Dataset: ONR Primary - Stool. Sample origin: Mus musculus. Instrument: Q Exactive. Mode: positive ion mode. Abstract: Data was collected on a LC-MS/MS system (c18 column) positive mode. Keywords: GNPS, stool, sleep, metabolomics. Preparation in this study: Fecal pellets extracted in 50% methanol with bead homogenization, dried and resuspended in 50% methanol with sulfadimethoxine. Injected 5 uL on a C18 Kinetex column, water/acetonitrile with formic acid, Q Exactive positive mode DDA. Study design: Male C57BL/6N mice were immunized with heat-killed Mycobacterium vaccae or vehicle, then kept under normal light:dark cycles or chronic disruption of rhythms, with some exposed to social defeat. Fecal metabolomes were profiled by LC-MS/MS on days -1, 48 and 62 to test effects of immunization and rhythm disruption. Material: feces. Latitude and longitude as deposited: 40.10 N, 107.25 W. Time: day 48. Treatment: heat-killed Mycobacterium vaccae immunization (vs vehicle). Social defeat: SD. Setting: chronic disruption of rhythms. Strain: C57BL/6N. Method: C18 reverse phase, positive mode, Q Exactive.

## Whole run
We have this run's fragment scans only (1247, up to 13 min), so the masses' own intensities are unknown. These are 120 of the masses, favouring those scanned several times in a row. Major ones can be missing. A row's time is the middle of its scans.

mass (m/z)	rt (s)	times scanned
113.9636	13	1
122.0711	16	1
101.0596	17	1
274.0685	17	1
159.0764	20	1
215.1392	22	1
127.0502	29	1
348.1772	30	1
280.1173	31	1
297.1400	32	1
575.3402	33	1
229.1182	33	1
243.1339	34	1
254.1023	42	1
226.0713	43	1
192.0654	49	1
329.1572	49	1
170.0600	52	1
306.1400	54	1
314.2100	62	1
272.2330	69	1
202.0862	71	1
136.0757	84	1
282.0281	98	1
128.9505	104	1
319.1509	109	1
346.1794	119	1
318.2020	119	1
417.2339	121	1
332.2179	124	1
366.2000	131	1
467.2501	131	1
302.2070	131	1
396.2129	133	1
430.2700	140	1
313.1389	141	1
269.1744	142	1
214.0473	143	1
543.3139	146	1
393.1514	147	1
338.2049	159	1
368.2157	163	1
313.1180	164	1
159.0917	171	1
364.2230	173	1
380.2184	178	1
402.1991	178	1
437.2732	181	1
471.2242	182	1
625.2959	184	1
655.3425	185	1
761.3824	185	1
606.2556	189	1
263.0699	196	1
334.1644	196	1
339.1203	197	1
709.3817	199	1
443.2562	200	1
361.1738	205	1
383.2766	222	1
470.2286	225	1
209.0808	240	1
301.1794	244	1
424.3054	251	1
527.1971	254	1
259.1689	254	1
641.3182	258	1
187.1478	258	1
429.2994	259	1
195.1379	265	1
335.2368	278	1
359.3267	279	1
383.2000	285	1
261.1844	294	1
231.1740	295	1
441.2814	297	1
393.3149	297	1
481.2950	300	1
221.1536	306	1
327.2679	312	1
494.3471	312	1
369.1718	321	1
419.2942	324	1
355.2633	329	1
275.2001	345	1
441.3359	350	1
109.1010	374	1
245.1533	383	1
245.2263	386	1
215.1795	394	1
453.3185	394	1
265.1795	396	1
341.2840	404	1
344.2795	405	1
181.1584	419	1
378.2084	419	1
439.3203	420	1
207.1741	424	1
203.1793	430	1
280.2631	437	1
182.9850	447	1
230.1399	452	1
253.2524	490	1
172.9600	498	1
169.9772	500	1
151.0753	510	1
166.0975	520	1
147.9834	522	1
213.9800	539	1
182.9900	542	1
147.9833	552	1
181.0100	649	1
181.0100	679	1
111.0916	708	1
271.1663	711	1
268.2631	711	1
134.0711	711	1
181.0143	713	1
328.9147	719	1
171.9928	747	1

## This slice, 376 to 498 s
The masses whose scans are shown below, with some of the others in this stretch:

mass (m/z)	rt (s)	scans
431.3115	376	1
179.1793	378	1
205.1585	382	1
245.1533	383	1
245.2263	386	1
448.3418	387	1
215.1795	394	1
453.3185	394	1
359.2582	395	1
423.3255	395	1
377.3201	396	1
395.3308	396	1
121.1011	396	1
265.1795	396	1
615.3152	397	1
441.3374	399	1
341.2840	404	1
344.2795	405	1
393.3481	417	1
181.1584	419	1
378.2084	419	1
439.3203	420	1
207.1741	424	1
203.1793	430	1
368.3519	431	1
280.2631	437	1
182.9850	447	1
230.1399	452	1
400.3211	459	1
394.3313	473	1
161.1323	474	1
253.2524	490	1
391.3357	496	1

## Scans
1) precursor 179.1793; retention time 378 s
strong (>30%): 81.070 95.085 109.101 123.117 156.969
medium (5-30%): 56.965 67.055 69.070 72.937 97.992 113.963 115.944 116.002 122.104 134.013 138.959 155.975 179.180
Ion formula C13H23+; adduct and structure open.
Annotated peaks:
  67.055 C5H7+
  69.070 C5H9+
  81.070 C6H9+ (C7H14 lost)
  95.085 C7H11+ (C6H12 lost)
  109.101 C8H13+ (C5H10 lost)
  123.117 C9H15+ (C4H8 lost)
  179.180 precursor

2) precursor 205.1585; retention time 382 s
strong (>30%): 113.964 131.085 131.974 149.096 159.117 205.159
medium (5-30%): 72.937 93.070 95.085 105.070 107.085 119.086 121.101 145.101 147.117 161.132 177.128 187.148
Ion formula C14H21O+; adduct and structure open.
Annotated peaks:
  93.070 C7H9+
  95.085 C7H11+
  105.070 C8H9+
  107.085 C8H11+ (C6H10O lost)
  119.086 C9H11+ (C5H10O lost)
  121.101 C9H13+ (C5H8O lost)
  131.085 C10H11+ (C4H10O lost)
  145.101 C11H13+ (C3H8O lost)
  147.117 C11H15+ (C3H6O lost)
  149.096 C10H13O+ (C4H8 lost)
  159.117 C12H15+ (C2H6O lost)
  161.132 C12H17+ (C2H4O lost)
  177.128 C12H17O+ (C2H4 lost)
  187.148 C14H19+ (H2O lost)
  205.159 precursor

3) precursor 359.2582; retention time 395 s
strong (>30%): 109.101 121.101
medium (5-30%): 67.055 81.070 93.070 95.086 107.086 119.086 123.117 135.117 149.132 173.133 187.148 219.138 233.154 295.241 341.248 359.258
Ion formula C23H35O3+; adduct and structure open. Class: Steroids and steroid derivatives.
Annotated peaks:
  67.055 C5H7+
  81.070 C6H9+
  93.070 C7H9+
  95.086 C7H11+
  107.086 C8H11+
  109.101 C8H13+
  119.086 C9H11+
  121.101 C9H13+
  123.117 C9H15+
  135.117 C10H15+
  149.132 C11H17+
  173.133 C13H17+
  187.148 C14H19+
  219.138 C14H19O2+
  233.154 C15H21O2+
  295.241 C22H31+ (CH2O2 + H2O lost)
  341.248 C23H33O2+ (H2O lost)
  359.258 precursor
Structure candidates for C23H34O3 [M+H]+, most likely first:
  CC12CCC(O)CC1CCC1C2CCC2(C)C(C3=CC(=O)OC3)CCC12, p=0.14
  CC12CCC3C(CCC4(O)CCCCC34C)C1CCC2C1=CC(=O)OC1, p=0.13
  CC12CCCCC1CCC1C2CCC2(C)C1CCC2(O)C1=CC(=O)OC1, p=0.11
  CC12CCCCC1CCC1C2CCC2(C)C(C3=CC(=O)OC3)CC(O)C12, p=0.08
  CC12CCCCC1CCC1C2CCC2(C)C(C3=CC(=O)OC3)CCC12O, p=0.08
  something else, p=0.46

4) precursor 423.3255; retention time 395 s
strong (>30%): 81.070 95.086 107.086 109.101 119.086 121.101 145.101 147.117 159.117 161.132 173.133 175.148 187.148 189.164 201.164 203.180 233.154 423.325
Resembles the [M+H-H2O]+ spectrum of Ursolic acid (CC1CCC2(C(=O)O)CCC3(C)C(=CCC4C5(C)CCC(O)C(C)(C)C5CCC43C)C2C1C, m/z 439.3571); the precursor differs by -CH4. That gives C29H43O2+. The link is tentative.
Annotated peaks:
  81.070 C6H9+
  95.086 C7H11+
  107.086 C8H11+
  109.101 C8H13+
  119.086 C9H11+
  121.101 C9H13+
  145.101 C11H13+
  147.117 C11H15+
  159.117 C12H15+
  161.132 C12H17+
  173.133 C13H17+
  175.148 C13H19+
  187.148 C14H19+
  189.164 C14H21+
  201.164 C15H21+
  203.180 C15H23+
  233.154 C15H21O2+
  423.325 precursor

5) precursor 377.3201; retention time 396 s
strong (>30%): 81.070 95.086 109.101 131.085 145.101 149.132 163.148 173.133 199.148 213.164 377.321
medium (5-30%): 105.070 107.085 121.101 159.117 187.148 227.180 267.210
Ion formula probably C28H41+.
Annotated peaks:
  81.070 C6H9+
  95.086 C7H11+
  105.070 C8H9+
  107.085 C8H11+
  109.101 C8H13+
  121.101 C9H13+
  131.085 C10H11+
  145.101 C11H13+
  149.132 C11H17+
  159.117 C12H15+
  163.148 C12H19+
  173.133 C13H17+
  187.148 C14H19+
  199.148 C15H19+
  213.164 C16H21+
  227.180 C17H23+
  267.210 C20H27+
  377.321 precursor

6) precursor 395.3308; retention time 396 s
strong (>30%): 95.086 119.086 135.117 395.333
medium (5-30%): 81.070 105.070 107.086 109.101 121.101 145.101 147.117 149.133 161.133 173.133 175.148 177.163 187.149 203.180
Ion formula C28H43O+; adduct and structure open.
Annotated peaks:
  81.070 C6H9+
  95.086 C7H11+
  105.070 C8H9+
  107.086 C8H11+
  109.101 C8H13+
  119.086 C9H11+
  121.101 C9H13+
  135.117 C10H15+
  145.101 C11H13+
  147.117 C11H15+
  149.133 C11H17+
  161.133 C12H17+
  173.133 C13H17+
  175.148 C13H19+
  177.163 C13H21+
  187.149 C14H19+
  203.180 C15H23+
  395.333 precursor

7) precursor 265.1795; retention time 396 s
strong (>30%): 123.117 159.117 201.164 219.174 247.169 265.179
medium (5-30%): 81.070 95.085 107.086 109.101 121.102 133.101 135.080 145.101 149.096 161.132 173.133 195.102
Likely formula C16H24O3 ([M+H]+, ion C16H25O3+).
Annotated peaks:
  81.070 C6H9+
  95.085 C7H11+
  107.086 C8H11+
  109.101 C8H13+
  121.102 C9H13+
  123.117 C9H15+
  133.101 C10H13+
  135.080 C9H11O+
  145.101 C11H13+
  149.096 C10H13O+
  159.117 C12H15+
  161.132 C12H17+
  173.133 C13H17+ (C3H8O3 lost)
  195.102 C11H15O3+ (C5H10 lost)
  201.164 C15H21+ (CH2O2 + H2O lost)
  219.174 C15H23O+ (CH2O2 lost)
  247.169 C16H23O2+ (H2O lost)
  265.179 precursor

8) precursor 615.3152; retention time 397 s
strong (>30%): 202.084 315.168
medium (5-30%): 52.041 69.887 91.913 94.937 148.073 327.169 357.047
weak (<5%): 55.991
Likely formula C33H44N4O6 ([M+Na]+, ion C33H44N4NaO6+). Class: Tetrapyrroles and derivatives.
Annotated peaks:
  148.073 C7H11NNaO+
  202.084 C10H13NNaO2+
  327.169 C17H24N2NaO3+
  357.047 C18H10N2NaO5+
Structure candidates for C33H44N4O6 [M+Na]+, most likely first:
  C=CC1=C(C)C(Cc2[nH]c(CC3=C(CCC(=O)O)C(C)C(=CC4NC(=O)C(C)C4CC)N3)c(CCC(=O)O)c2C)NC1=O, p=0.14
  something else, p=0.86

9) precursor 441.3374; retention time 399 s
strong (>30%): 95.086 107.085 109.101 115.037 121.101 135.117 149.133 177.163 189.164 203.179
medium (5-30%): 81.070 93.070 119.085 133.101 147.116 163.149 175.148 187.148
Ion formula C29H45O3+; adduct and structure open.
Annotated peaks:
  81.070 C6H9+
  93.070 C7H9+
  95.086 C7H11+
  107.085 C8H11+
  109.101 C8H13+
  119.085 C9H11+
  121.101 C9H13+
  133.101 C10H13+
  135.117 C10H15+
  147.116 C11H15+
  149.133 C11H17+
  163.149 C12H19+
  175.148 C13H19+
  177.163 C13H21+
  187.148 C14H19+
  189.164 C14H21+
  203.179 C15H23+

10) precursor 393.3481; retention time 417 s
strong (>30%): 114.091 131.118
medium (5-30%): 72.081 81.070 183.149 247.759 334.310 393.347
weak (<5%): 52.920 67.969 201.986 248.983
Likely formula C24H44N2O2 ([M+H]+, ion C24H45N2O2+).
Annotated peaks:
  72.081 C4H10N+
  81.070 C6H9+
  114.091 C6H12NO+
  131.118 C6H15N2O+
  183.149 C10H19N2O+
  334.310 C22H40NO+ (C2H5NO lost)
  393.347 precursor

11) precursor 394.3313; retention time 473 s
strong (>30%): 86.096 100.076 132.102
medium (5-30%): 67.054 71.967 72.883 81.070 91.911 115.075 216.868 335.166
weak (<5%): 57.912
A weak lead: FA 18:2 amide of leucine, C24H43NO3, [M+H]+.
Annotated peaks:
  67.054 C5H7+
  81.070 C6H9+
  86.096 C5H12N+
  100.076 C5H10NO+
  115.075 C6H11O2+
  132.102 C6H14NO2+

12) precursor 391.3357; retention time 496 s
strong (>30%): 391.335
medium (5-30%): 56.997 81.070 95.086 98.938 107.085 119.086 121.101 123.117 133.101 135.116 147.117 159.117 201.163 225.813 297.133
Ion formula probably C29H43+. Another ion of the same compound would help confirm this.
Annotated peaks:
  81.070 C6H9+
  95.086 C7H11+
  107.085 C8H11+
  119.086 C9H11+
  121.101 C9H13+
  123.117 C9H15+
  133.101 C10H13+
  135.116 C10H15+
  147.117 C11H15+
  159.117 C12H15+
  201.163 C15H21+
  391.335 precursor

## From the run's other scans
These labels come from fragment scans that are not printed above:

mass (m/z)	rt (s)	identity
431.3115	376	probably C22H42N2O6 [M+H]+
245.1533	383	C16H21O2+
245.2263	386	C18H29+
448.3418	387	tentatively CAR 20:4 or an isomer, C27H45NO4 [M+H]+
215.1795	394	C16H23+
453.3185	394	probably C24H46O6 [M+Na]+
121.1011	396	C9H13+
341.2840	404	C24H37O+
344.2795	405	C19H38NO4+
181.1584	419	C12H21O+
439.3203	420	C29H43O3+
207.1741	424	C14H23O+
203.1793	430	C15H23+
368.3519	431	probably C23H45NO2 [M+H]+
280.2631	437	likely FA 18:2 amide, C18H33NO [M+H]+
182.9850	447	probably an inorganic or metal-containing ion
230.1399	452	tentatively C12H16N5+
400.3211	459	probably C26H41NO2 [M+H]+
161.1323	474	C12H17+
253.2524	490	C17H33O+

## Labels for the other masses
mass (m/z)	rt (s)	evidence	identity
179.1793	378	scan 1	C13H23+
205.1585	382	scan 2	C14H21O+
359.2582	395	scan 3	C23H35O3+
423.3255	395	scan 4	C29H43O2+
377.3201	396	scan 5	tentatively C28H41+
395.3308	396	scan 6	C28H43O+
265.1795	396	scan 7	probably C16H24O3 [M+H]+
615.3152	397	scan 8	probably C33H44N4O6 [M+Na]+
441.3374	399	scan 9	C29H45O3+
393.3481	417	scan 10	probably C24H44N2O2 [M+H]+
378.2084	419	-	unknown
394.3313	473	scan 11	tentatively FA 18:2 amide of leucine, C24H43NO3 [M+H]+
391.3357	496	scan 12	tentatively C29H43+